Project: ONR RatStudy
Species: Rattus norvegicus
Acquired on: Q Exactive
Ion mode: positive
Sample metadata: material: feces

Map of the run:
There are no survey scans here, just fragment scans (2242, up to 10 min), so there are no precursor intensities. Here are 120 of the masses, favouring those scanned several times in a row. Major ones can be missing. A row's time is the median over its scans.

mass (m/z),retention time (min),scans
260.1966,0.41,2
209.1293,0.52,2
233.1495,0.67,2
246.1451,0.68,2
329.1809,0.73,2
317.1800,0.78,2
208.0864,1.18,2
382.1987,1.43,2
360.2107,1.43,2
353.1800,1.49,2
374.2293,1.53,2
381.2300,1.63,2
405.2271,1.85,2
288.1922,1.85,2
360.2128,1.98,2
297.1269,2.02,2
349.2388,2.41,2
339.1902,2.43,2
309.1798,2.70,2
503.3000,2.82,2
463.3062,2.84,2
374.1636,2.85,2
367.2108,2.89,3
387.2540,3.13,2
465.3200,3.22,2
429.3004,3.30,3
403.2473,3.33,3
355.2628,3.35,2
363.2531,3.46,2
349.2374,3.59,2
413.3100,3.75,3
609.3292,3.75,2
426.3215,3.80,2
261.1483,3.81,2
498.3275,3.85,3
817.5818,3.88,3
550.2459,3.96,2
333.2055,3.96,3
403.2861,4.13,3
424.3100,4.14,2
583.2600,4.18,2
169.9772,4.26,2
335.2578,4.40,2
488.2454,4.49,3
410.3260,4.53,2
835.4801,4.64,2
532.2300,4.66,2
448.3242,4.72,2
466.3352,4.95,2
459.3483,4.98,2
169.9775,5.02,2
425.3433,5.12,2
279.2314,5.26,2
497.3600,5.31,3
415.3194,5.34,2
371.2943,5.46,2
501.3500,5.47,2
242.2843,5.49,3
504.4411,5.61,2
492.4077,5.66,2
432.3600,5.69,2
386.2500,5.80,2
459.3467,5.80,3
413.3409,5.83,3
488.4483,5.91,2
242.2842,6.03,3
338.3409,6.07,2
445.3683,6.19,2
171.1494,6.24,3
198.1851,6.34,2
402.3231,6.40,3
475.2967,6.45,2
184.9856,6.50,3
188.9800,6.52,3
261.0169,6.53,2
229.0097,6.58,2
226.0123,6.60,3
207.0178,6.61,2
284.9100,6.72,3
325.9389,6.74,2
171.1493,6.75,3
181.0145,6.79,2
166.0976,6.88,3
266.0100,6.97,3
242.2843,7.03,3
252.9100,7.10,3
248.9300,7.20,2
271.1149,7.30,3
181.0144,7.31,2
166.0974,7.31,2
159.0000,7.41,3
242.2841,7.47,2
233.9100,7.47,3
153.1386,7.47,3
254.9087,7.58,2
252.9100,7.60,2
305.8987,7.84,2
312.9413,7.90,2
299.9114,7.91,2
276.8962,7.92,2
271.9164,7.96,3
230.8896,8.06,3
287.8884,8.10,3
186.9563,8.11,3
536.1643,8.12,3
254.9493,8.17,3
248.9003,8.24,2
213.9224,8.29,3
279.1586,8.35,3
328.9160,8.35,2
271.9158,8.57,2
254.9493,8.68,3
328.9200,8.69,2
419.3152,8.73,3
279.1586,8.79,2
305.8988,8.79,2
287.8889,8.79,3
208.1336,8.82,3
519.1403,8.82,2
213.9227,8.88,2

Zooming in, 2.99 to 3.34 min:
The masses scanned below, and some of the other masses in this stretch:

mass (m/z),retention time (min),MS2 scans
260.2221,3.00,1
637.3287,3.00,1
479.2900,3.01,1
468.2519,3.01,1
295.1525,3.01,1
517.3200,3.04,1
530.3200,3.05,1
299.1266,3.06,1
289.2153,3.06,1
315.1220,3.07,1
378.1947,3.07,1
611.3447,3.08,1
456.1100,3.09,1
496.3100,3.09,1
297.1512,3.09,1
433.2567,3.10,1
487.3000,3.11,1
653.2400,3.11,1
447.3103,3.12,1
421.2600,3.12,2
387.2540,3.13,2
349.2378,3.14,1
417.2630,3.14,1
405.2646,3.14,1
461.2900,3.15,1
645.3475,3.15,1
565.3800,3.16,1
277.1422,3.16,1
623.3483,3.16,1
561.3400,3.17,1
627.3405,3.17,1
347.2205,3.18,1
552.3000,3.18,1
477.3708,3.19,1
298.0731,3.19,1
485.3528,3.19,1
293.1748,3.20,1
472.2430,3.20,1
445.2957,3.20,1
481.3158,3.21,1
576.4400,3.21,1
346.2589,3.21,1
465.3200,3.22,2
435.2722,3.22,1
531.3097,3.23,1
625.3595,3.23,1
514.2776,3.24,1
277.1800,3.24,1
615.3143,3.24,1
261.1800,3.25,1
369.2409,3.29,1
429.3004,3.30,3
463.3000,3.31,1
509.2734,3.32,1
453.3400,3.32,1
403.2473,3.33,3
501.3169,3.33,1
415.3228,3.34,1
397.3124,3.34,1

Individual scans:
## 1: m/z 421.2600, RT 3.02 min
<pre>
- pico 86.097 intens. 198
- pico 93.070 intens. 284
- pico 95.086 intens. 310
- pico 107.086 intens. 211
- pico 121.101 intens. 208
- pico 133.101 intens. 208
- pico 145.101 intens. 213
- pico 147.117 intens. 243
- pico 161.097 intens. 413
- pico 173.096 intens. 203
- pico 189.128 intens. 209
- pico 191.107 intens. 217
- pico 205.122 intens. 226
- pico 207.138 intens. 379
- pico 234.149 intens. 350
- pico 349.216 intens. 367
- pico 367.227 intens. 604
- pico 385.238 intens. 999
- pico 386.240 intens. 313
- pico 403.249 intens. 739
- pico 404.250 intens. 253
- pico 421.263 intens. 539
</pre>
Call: Mass differences fit H2O to 403.249, 2 H2O to 385.238, 3 H2O to 367.227. Small ions: 147.117 C11H15+, 145.101 C11H13+, 133.101 C10H13+, 107.086 C8H11+, 95.086 C7H11+, 93.070 C7H9+, 86.097 C5H12N+. Ranked ion formulas (unconfirmed): C25H33N4O2+ 0.34. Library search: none.

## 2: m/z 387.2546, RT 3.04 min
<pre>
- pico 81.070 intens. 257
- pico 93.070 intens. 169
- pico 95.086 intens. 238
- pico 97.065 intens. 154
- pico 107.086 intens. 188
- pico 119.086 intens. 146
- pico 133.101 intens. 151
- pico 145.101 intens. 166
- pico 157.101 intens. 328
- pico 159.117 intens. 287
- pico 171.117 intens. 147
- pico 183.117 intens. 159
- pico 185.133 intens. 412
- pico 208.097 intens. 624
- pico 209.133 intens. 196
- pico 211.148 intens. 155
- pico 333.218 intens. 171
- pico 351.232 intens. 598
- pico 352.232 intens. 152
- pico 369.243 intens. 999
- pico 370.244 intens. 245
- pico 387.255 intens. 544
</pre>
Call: The ion is C24H35O4+. (p = 1.00). Likely class: Steroids and steroid derivatives.
Assigned peaks: 387.255 precursor; 369.243 C24H33O3+; 351.232 C24H31O2+; 211.148 C16H19+; 209.133 C16H17+; 185.133 C14H17+; 183.117 C14H15+; 171.117 C13H15+; 159.117 C12H15+; 157.101 C12H13+; 145.101 C11H13+; 133.101 C10H13+; 119.086 C9H11+; 107.086 C8H11+; 97.065 C6H9O+; 95.086 C7H11+; 93.070 C7H9+; 81.070 C6H9+

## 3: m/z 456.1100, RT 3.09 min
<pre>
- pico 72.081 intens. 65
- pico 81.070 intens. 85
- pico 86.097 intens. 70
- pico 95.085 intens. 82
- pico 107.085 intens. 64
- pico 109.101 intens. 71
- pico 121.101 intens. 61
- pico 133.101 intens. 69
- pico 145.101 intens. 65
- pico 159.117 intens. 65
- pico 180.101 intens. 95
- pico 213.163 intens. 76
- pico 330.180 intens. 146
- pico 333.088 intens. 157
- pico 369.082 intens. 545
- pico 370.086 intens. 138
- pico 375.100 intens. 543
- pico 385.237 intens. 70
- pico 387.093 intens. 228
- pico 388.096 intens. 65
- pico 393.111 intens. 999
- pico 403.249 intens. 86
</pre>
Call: Small ions: 159.117 C12H15+, 145.101 C11H13+, 133.101 C10H13+, 109.101 C8H13+, 107.085 C8H11+, 95.085 C7H11+, 86.097 C5H12N+, 81.070 C6H9+, 72.081 C4H10N+. No formula scored well. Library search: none.

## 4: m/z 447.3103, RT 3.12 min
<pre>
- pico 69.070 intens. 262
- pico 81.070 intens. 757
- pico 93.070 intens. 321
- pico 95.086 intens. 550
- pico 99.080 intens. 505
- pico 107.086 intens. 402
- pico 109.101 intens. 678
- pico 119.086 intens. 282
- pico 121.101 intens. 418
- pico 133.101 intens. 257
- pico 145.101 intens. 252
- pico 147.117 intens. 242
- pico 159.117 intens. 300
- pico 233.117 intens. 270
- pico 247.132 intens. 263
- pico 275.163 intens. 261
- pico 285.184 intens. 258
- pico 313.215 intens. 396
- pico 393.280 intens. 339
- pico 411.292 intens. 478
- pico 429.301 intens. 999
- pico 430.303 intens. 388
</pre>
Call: Formula only (level 4): ion C27H43O5+; adduct uncertain.
Assigned peaks: 429.301 C27H41O4+; 411.292 C27H39O3+; 393.280 C27H37O2+; 313.215 C21H29O2+; 285.184 C19H25O2+; 275.163 C17H23O3+; 247.132 C15H19O3+; 233.117 C14H17O3+; 159.117 C12H15+; 147.117 C11H15+; 145.101 C11H13+; 133.101 C10H13+; 119.086 C9H11+; 109.101 C8H13+; 107.086 C8H11+; 99.080 C6H11O+; 95.086 C7H11+; 93.070 C7H9+; 81.070 C6H9+; 69.070 C5H9+

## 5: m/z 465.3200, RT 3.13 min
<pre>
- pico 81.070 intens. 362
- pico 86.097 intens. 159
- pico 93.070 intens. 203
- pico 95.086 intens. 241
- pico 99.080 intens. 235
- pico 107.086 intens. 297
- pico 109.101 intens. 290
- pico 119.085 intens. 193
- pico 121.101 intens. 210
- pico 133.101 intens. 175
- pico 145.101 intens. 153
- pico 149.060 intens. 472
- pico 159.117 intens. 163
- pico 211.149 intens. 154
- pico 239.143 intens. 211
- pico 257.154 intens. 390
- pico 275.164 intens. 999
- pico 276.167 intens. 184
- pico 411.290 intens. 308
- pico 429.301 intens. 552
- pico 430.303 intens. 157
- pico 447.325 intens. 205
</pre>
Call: Mass differences fit 2 H2O to 429.301, 3 H2O to 411.290. Small ions: 159.117 C12H15+, 145.101 C11H13+, 133.101 C10H13+, 119.085 C9H11+, 109.101 C8H13+, 107.086 C8H11+, 95.086 C7H11+, 93.070 C7H9+, 86.097 C5H12N+, 81.070 C6H9+. No formula scored well. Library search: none.

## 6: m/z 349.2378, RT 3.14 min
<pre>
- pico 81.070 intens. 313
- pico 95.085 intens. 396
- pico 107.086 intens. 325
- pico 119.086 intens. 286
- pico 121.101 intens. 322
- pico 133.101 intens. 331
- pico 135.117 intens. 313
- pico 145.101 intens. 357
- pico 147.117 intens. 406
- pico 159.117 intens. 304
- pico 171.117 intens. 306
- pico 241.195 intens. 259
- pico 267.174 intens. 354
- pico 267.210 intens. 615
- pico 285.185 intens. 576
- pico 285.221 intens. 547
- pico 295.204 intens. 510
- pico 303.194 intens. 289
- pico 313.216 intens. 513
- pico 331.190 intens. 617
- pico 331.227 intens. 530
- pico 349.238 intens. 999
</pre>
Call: The ion is C21H33O4+. (p = 1.00).
Assigned peaks: 349.238 precursor; 331.227 C21H31O3+; 313.216 C21H29O2+; 303.194 C19H27O3+; 285.221 C20H29O+; 285.185 C19H25O2+; 267.210 C20H27+; 267.174 C19H23O+; 241.195 C18H25+; 171.117 C13H15+; 159.117 C12H15+; 147.117 C11H15+; 145.101 C11H13+; 135.117 C10H15+; 133.101 C10H13+; 119.086 C9H11+; 107.086 C8H11+; 95.085 C7H11+; 81.070 C6H9+

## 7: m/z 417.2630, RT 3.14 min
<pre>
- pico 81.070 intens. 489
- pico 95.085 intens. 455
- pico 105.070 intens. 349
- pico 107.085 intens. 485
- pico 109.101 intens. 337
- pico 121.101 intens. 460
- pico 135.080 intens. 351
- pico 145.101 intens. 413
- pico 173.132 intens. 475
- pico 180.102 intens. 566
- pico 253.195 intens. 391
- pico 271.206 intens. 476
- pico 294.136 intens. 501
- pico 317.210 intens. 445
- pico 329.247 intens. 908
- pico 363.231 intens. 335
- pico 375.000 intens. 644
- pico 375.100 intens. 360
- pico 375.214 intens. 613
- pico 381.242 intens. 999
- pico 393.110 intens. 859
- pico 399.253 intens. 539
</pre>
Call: Mass differences fit H2O to 399.253, 2 H2O to 381.242, 3 H2O to 363.231, C6H10O4 to 271.206. Small ions: 173.132 C13H17+, 145.101 C11H13+, 109.101 C8H13+, 107.085 C8H11+, 105.070 C8H9+, 95.085 C7H11+, 81.070 C6H9+. No formula scored well. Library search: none.

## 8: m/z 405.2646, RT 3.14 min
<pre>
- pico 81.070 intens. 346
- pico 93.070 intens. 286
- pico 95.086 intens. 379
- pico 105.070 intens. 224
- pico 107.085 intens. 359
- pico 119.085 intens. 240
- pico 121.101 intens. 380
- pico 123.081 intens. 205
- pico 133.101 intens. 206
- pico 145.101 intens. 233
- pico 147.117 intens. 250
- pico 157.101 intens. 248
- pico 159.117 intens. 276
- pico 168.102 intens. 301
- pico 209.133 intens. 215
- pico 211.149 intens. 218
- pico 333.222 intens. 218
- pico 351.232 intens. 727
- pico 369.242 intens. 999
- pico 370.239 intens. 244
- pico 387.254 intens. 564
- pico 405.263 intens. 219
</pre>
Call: Mass differences fit H2O to 387.254, 2 H2O to 369.242, 3 H2O to 351.232. Small ions: 159.117 C12H15+, 157.101 C12H13+, 147.117 C11H15+, 145.101 C11H13+, 133.101 C10H13+, 119.085 C9H11+, 107.085 C8H11+, 105.070 C8H9+, 95.086 C7H11+, 93.070 C7H9+, 81.070 C6H9+. No formula scored well. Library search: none.

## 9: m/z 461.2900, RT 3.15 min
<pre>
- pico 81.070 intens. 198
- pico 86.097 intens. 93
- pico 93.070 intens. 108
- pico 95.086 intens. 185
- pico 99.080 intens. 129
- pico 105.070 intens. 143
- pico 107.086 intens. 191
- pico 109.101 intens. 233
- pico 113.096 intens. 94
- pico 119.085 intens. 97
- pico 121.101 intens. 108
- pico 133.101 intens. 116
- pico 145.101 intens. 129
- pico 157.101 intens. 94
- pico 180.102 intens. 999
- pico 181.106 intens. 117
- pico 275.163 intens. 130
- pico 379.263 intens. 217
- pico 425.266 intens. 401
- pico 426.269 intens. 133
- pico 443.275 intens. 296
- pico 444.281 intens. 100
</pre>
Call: The ion is C27H41O6+.

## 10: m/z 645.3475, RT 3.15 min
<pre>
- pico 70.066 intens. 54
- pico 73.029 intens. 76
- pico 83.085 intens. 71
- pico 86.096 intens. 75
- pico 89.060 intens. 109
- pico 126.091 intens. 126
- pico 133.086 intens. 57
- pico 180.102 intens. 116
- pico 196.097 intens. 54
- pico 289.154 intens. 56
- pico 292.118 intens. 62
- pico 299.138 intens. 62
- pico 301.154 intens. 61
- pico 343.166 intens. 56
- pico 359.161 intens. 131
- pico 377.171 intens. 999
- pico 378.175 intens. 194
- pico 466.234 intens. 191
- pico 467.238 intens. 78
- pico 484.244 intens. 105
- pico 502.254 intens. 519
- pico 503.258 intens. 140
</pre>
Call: Likely formula C33H48N4O9 ([M+H]+, ion C33H49N4O9+). (p = 0.76).
Assigned peaks: 502.254 C26H36N3O7+; 484.244 C26H34N3O6+; 466.234 C26H32N3O5+; 377.171 C19H25N2O6+; 359.161 C19H23N2O5+; 343.166 C19H23N2O4+; 301.154 C17H21N2O3+; 299.138 C17H19N2O3+; 292.118 C15H18NO5+; 289.154 C16H21N2O3+; 196.097 C10H14NO3+; 180.102 C10H14NO2+; 126.091 C7H12NO+; 86.096 C5H12N+; 83.085 C6H11+; 73.029 C3H5O2+; 70.066 C4H8N+

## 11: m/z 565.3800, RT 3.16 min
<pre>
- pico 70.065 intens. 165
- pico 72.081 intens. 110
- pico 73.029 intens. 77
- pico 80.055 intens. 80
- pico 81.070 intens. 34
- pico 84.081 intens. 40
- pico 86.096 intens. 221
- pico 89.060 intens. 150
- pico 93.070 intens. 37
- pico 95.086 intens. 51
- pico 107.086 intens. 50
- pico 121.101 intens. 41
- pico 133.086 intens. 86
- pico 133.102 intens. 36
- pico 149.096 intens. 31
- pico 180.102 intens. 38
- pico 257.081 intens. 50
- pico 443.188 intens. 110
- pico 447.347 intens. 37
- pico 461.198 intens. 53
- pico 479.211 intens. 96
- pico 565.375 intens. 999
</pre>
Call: Small ions: 133.102 C10H13+, 107.086 C8H11+, 95.086 C7H11+, 93.070 C7H9+, 89.060 C4H9O2+, 86.096 C5H12N+, 84.081 C5H10N+, 81.070 C6H9+, 73.029 C3H5O2+, 72.081 C4H10N+, 70.065 C4H8N+. No formula scored well. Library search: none.

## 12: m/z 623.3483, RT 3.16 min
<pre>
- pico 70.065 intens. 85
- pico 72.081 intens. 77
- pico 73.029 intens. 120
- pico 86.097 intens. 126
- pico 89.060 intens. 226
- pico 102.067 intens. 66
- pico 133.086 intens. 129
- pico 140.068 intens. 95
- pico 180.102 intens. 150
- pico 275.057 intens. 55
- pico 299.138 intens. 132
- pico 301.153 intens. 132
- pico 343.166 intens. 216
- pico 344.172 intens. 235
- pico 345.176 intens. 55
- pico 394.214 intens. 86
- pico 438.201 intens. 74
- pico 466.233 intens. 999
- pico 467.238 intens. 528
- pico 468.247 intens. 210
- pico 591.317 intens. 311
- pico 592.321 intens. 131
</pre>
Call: Tentative composition C34H47N4O7+. (p = 0.66).
Assigned peaks: 591.317 C33H43N4O6+; 468.247 C26H34N3O5+; 466.233 C26H32N3O5+; 438.201 C24H28N3O5+; 394.214 C23H28N3O3+; 344.172 C16H26NO7+; 343.166 C19H23N2O4+; 301.153 C17H21N2O3+; 299.138 C17H19N2O3+; 180.102 C10H14NO2+; 86.097 C5H12N+; 73.029 C3H5O2+; 72.081 C4H10N+; 70.065 C4H8N+

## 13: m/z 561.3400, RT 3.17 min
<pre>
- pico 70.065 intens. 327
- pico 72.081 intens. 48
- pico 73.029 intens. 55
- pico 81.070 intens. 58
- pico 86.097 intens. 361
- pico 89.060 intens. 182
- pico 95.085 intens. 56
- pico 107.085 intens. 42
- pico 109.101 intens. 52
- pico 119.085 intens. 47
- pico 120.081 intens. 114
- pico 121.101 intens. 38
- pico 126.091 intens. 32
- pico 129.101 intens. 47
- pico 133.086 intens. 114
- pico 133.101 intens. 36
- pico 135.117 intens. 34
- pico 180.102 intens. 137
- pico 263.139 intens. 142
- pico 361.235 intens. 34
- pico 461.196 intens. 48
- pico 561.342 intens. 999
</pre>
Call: Small ions: 135.117 C10H15+, 133.101 C10H13+, 120.081 C8H10N+, 119.085 C9H11+, 109.101 C8H13+, 107.085 C8H11+, 95.085 C7H11+, 89.060 C4H9O2+, 86.097 C5H12N+, 81.070 C6H9+, 73.029 C3H5O2+, 72.081 C4H10N+, 70.065 C4H8N+. No formula scored well. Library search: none.

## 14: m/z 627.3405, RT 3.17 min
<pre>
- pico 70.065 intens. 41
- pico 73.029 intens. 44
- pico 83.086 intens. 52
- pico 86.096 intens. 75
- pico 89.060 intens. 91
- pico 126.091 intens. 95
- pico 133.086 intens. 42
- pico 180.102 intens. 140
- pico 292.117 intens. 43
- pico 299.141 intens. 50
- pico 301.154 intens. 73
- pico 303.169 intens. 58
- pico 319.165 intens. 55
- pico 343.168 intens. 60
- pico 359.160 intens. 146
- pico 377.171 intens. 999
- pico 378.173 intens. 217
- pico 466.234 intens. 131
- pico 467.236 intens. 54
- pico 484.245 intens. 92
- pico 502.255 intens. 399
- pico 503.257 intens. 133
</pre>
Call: Appears at about the same time as scan 10, and together they fit one molecule, C33H48N4O9, as [M+H]+ there and [M+H-H2O]+ here. That would make the ion C33H47N4O8+.
Assigned peaks: 502.255 C26H36N3O7+; 466.234 C26H32N3O5+; 377.171 C19H25N2O6+; 359.160 C19H23N2O5+; 319.165 C17H23N2O4+; 303.169 C17H23N2O3+; 301.154 C17H21N2O3+; 299.141 C17H19N2O3+; 292.117 C15H18NO5+; 180.102 C10H14NO2+; 126.091 C7H12NO+; 86.096 C5H12N+; 83.086 C6H11+; 73.029 C3H5O2+; 70.065 C4H8N+

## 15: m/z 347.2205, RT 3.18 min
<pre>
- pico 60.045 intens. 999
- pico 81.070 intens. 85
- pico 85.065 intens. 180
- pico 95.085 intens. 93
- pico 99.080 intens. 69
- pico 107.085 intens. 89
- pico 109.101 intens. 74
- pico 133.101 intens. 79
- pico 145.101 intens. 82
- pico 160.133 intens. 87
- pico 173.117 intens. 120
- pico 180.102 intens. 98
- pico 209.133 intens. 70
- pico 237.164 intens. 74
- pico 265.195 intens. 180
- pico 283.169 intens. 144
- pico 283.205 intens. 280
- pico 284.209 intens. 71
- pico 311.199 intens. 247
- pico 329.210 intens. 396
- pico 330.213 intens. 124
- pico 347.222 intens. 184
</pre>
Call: Likely formula C21H30O4 ([M+H]+, ion C21H31O4+). (p = 0.84).
Assigned peaks: 347.222 precursor; 329.210 C21H29O3+; 311.199 C21H27O2+; 283.205 C20H27O+; 283.169 C19H23O2+; 265.195 C20H25+; 237.164 C18H21+; 173.117 C9H17O3+; 145.101 C11H13+; 133.101 C10H13+; 109.101 C8H13+; 107.085 C8H11+; 99.080 C6H11O+; 95.085 C7H11+; 85.065 C5H9O+; 81.070 C6H9+

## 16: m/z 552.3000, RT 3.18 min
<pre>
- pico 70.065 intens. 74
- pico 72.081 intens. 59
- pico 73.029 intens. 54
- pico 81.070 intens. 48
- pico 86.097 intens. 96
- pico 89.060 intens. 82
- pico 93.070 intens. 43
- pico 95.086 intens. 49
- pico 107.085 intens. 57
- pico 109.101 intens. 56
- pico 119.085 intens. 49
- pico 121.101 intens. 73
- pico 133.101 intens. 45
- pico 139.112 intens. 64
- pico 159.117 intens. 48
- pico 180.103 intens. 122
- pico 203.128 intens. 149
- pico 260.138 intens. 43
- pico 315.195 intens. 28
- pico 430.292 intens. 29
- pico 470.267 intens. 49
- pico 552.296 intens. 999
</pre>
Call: Small ions: 159.117 C12H15+, 133.101 C10H13+, 119.085 C9H11+, 109.101 C8H13+, 107.085 C8H11+, 95.086 C7H11+, 93.070 C7H9+, 89.060 C4H9O2+, 86.097 C5H12N+, 81.070 C6H9+, 73.029 C3H5O2+, 72.081 C4H10N+, 70.065 C4H8N+. Ranked ion formulas (unconfirmed): C29H46NO7S+ 0.11. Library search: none.

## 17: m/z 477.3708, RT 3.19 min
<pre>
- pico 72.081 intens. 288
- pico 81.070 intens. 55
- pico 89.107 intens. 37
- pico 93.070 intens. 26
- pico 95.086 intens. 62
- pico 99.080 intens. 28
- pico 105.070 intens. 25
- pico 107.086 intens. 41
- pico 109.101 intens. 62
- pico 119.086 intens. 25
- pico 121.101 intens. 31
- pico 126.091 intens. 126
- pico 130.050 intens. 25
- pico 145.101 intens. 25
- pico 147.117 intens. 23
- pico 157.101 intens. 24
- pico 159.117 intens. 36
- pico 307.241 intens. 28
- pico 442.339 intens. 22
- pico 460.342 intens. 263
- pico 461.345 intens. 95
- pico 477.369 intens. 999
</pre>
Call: Likely formula C28H48N2O4 ([M+H]+, ion C28H49N2O4+). (p = 0.81). Likely class: Steroids and steroid derivatives.
Assigned peaks: 477.369 precursor; 460.342 C28H46NO4+; 159.117 C12H15+; 157.101 C12H13+; 147.117 C11H15+; 145.101 C11H13+; 130.050 C5H8NO3+; 126.091 C7H12NO+; 119.086 C9H11+; 109.101 C8H13+; 107.086 C8H11+; 105.070 C8H9+; 99.080 C6H11O+; 95.086 C7H11+; 93.070 C7H9+; 89.107 C4H13N2+; 81.070 C6H9+; 72.081 C4H10N+
Chance of each structure for C28H48N2O4 [M+H]+: 0.11 CC(CCC(=O)NCCCCN)C1CCC2C3C(=O)C(O)C4CC(O)CCC4(C)C3CCC12C (in silico); 0.03 CC(CCC(=O)NCCCCN)C1CCC2C3C(=O)CC4CC(O)CCC4(C)C3CC(O)C12C (in silico); 0.86 other

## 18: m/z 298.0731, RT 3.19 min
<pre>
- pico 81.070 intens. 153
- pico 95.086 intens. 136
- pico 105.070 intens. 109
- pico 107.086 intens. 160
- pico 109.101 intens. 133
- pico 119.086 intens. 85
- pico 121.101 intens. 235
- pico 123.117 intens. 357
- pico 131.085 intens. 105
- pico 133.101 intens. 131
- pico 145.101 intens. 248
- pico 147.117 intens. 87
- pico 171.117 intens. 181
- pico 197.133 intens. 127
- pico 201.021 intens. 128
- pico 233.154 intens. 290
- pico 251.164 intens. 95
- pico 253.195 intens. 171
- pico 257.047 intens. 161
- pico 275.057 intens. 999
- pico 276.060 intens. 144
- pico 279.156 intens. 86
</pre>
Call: Small ions: 147.117 C11H15+, 145.101 C11H13+, 133.101 C10H13+, 131.085 C10H11+, 123.117 C9H15+, 119.086 C9H11+, 109.101 C8H13+, 107.086 C8H11+, 105.070 C8H9+, 95.086 C7H11+, 81.070 C6H9+. No formula scored well. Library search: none.

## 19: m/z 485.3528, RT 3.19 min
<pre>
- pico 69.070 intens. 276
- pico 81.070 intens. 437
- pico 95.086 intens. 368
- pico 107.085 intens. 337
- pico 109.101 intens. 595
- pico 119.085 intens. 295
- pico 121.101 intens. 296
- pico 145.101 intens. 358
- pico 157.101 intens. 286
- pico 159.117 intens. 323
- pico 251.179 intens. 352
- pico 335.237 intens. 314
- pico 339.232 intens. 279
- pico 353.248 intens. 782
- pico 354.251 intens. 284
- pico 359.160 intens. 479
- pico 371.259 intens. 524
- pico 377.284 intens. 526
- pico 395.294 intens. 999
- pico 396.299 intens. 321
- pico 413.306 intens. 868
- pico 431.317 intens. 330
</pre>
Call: Small ions: 159.117 C12H15+, 157.101 C12H13+, 145.101 C11H13+, 119.085 C9H11+, 109.101 C8H13+, 107.085 C8H11+, 95.086 C7H11+, 81.070 C6H9+, 69.070 C5H9+. No formula scored well. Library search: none.

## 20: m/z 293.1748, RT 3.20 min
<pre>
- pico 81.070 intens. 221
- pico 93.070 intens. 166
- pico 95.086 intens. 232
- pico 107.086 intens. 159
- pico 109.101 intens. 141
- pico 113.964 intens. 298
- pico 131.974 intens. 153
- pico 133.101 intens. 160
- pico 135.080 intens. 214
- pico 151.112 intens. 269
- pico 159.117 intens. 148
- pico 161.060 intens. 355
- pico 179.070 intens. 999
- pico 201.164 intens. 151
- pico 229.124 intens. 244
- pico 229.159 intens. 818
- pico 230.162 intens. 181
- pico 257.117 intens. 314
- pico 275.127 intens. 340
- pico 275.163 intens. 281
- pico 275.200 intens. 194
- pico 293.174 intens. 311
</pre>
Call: Tentative composition C17H25O4+. (p = 0.69).
Assigned peaks: 293.174 precursor; 275.163 C17H23O3+; 229.159 C16H21O+; 229.124 C15H17O2+; 201.164 C15H21+; 179.070 C10H11O3+; 161.060 C10H9O2+; 159.117 C12H15+; 151.112 C10H15O+; 135.080 C9H11O+; 133.101 C10H13+; 109.101 C8H13+; 107.086 C8H11+; 95.086 C7H11+; 93.070 C7H9+; 81.070 C6H9+

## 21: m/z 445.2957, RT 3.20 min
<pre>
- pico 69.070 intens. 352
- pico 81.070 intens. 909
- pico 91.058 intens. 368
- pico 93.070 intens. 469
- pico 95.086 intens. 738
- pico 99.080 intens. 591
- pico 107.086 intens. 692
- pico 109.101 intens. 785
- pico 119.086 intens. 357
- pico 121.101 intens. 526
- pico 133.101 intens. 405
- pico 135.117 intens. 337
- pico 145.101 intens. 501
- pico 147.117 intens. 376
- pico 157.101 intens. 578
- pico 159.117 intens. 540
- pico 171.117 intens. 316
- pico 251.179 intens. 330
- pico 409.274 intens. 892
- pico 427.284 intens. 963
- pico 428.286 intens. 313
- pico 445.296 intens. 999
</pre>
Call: Mass differences fit H2O to 427.284, 2 H2O to 409.274. Small ions: 171.117 C13H15+, 159.117 C12H15+, 157.101 C12H13+, 147.117 C11H15+, 145.101 C11H13+, 135.117 C10H15+, 133.101 C10H13+, 119.086 C9H11+, 109.101 C8H13+, 107.086 C8H11+, 95.086 C7H11+, 93.070 C7H9+, 81.070 C6H9+, 69.070 C5H9+. No formula scored well. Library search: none.

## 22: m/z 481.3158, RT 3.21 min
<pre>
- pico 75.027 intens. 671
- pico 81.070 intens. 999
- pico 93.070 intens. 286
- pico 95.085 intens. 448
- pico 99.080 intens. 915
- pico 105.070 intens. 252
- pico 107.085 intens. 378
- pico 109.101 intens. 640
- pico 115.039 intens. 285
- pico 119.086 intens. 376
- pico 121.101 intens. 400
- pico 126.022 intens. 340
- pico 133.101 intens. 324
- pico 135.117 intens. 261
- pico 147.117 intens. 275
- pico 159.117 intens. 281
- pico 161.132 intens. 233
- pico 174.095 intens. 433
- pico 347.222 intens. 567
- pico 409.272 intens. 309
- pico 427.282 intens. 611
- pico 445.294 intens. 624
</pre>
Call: Mass differences fit 2 H2O to 445.294, 3 H2O to 427.282. Small ions: 161.132 C12H17+, 159.117 C12H15+, 147.117 C11H15+, 135.117 C10H15+, 133.101 C10H13+, 119.086 C9H11+, 115.039 C5H7O3+, 109.101 C8H13+, 107.085 C8H11+, 105.070 C8H9+, 95.085 C7H11+, 93.070 C7H9+, 81.070 C6H9+. No formula scored well. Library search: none.

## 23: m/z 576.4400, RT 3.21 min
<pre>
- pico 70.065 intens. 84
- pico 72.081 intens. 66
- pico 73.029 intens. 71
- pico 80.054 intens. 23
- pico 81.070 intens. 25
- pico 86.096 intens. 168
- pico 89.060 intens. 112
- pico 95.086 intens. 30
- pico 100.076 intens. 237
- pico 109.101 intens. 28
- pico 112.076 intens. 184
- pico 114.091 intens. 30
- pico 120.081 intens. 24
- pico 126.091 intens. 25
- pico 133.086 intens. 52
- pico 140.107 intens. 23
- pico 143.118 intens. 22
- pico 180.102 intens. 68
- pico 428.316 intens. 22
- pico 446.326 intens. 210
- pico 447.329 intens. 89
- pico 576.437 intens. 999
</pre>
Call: Likely formula C33H57N3O5 ([M+H]+, ion C33H58N3O5+). (p = 0.71).
Assigned peaks: 576.437 precursor; 446.326 C27H44NO4+; 428.316 C27H42NO3+; 180.102 C10H14NO2+; 143.118 C7H15N2O+; 140.107 C8H14NO+; 126.091 C7H12NO+; 120.081 C8H10N+; 114.091 C6H12NO+; 112.076 C6H10NO+; 109.101 C8H13+; 100.076 C5H10NO+; 95.086 C7H11+; 86.096 C5H12N+; 81.070 C6H9+; 73.029 C3H5O2+; 72.081 C4H10N+; 70.065 C4H8N+
Chance of each structure for C33H57N3O5 [M+H]+: 0.07 CC(=O)NCCCCNCCCNC(=O)CCC(C)C1CCC2C3C(O)CC4CC(O)CCC4(C)C3CC(=O)C12C (in silico); 0.03 CC(=O)NCCCNCCCCNC(=O)CCC(C)C1CCC2C3C(O)CC4CC(O)CCC4(C)C3CC(=O)C12C (in silico); 0.90 other

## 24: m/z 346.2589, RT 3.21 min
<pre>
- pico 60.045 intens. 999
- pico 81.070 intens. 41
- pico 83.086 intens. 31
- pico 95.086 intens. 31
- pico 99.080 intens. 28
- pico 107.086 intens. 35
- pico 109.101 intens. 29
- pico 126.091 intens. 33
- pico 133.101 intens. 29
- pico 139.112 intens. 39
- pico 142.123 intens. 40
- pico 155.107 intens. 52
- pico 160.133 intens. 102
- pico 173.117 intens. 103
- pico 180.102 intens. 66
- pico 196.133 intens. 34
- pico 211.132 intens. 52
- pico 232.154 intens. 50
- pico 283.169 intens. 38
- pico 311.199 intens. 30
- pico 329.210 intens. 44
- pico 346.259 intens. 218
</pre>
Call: Tentative composition C18H36NO5+. A better scan would help confirm this. (p = 0.87).
Assigned peaks: 346.259 precursor; 232.154 C11H22NO4+; 180.102 C10H14NO2+; 173.117 C9H17O3+; 160.133 C8H18NO2+; 155.107 C9H15O2+; 142.123 C8H16NO+; 81.070 C6H9+; 60.045 C2H6NO+

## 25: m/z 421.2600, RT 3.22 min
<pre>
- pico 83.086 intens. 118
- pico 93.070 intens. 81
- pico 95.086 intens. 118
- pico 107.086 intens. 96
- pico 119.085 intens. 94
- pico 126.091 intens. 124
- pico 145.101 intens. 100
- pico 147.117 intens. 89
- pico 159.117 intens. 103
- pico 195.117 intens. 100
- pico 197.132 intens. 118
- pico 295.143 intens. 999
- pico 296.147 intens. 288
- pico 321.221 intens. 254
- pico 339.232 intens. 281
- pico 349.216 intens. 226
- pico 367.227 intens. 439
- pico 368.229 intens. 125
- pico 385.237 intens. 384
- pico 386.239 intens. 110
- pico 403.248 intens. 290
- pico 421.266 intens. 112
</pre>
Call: Likely formula C24H36O6 ([M+H]+, ion C24H37O6+). (p = 0.78). Likely class: Steroids and steroid derivatives.
Assigned peaks: 403.248 C24H35O5+; 385.237 C24H33O4+; 367.227 C24H31O3+; 349.216 C24H29O2+; 339.232 C23H31O2+; 321.221 C23H29O+; 197.132 C15H17+; 195.117 C15H15+; 159.117 C12H15+; 147.117 C11H15+; 145.101 C11H13+; 119.085 C9H11+; 107.086 C8H11+; 95.086 C7H11+; 93.070 C7H9+; 83.086 C6H11+

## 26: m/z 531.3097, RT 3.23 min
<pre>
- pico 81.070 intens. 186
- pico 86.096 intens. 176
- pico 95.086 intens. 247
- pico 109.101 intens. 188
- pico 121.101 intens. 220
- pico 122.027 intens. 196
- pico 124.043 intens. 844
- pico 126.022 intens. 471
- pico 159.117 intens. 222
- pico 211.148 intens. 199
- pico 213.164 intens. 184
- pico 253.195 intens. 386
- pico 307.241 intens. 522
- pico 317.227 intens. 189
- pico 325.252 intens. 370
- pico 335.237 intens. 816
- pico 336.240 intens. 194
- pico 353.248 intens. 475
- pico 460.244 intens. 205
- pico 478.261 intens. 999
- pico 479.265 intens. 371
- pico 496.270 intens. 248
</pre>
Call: Tentatively CC(C=CC(=O)NCCS(=O)(=O)O)C1CCC2C3C(O)C(O)C4CC(O)CCC4(C)C3CCC12C (C26H43NO7S, [M+NH4]+). (p = 0.59). Likely class: Steroids and steroid derivatives.
Assigned peaks: 496.270 C26H42NO6S+; 478.261 C26H40NO5S+; 325.252 C23H33O+; 253.195 C19H25+; 213.164 C16H21+; 211.148 C16H19+; 159.117 C12H15+; 126.022 C2H8NO3S+; 124.043 C3H10NO2S+; 122.027 C3H8NO2S+; 109.101 C8H13+; 95.086 C7H11+; 86.096 C5H12N+; 81.070 C6H9+
Chance of each structure for C26H43NO7S [M+NH4]+: 0.59 CC(C=CC(=O)NCCS(=O)(=O)O)C1CCC2C3C(O)C(O)C4CC(O)CCC4(C)C3CCC12C; 0.41 other

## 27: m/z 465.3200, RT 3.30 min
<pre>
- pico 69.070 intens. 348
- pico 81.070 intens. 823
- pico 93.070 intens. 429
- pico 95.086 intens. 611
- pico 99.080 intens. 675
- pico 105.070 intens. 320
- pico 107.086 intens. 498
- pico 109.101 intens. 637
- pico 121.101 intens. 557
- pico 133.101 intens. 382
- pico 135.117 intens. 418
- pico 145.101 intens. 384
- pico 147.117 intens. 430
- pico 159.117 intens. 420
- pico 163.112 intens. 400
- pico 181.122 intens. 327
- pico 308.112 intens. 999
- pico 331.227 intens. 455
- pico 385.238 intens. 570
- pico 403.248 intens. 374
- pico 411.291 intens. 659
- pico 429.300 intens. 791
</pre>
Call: The ion is C27H45O6+. (p = 0.92).
Assigned peaks: 429.300 C27H41O4+; 411.291 C27H39O3+; 403.248 C24H35O5+; 385.238 C24H33O4+; 331.227 C21H31O3+; 181.122 C11H17O2+; 163.112 C11H15O+; 159.117 C12H15+; 147.117 C11H15+; 145.101 C11H13+; 135.117 C10H15+; 133.101 C10H13+; 109.101 C8H13+; 107.086 C8H11+; 105.070 C8H9+; 99.080 C6H11O+; 95.086 C7H11+; 93.070 C7H9+; 81.070 C6H9+; 69.070 C5H9+

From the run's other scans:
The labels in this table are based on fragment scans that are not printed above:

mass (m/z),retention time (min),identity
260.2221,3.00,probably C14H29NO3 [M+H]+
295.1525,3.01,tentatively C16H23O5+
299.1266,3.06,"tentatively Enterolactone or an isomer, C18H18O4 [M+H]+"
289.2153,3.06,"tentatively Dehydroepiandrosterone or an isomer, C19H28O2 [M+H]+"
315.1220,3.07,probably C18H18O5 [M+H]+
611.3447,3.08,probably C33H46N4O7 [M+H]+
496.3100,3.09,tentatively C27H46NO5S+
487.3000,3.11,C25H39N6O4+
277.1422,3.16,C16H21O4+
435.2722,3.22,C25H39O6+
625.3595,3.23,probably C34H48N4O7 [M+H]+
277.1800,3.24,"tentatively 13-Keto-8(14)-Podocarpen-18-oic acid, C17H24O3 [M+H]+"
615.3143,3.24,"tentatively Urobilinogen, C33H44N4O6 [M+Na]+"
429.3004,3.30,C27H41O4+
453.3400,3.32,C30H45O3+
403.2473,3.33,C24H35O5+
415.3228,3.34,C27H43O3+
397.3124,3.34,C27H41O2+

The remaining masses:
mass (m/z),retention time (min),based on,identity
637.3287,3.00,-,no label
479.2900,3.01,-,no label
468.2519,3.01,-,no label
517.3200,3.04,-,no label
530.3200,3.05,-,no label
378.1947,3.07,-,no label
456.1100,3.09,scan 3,no label
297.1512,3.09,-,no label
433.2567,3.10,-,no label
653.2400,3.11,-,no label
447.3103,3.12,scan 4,C27H43O5+
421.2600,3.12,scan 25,probably C24H36O6 [M+H]+
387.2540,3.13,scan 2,C24H35O4+
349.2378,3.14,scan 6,C21H33O4+
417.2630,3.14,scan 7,no label
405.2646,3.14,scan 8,no label
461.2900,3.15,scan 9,probably C27H41O6+
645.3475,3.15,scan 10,probably C33H48N4O9 [M+H]+
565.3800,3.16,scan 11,no label
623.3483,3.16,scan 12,tentatively C34H47N4O7+
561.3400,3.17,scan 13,no label
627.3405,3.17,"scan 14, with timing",probably [M+H-H2O]+ of the molecule that gives 645.3475 (C33H48N4O9)
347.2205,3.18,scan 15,probably C21H30O4 [M+H]+
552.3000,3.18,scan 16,no label
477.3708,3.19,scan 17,probably C28H48N2O4 [M+H]+
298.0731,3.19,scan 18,no label
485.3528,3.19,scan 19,no label
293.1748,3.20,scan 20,tentatively C17H25O4+
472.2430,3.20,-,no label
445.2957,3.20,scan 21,no label
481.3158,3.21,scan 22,no label
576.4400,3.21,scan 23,probably C33H57N3O5 [M+H]+
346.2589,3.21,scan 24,tentatively C18H36NO5+
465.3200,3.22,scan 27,C27H45O6+
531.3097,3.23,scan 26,"tentatively CC(C=CC(=O)NCCS(=O)(=O)O)C1CCC2C3C(O)C(O)C4CC(O)CCC4(C)C3CCC12C, C26H43NO7S [M+NH4]+"
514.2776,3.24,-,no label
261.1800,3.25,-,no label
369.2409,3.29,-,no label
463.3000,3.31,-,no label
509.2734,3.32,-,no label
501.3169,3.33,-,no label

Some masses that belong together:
- At 3.15 min, 2 masses probably come from one molecule, C33H48N4O9: 645.3475 [M+H]+ and 627.3405 [M+H-H2O]+.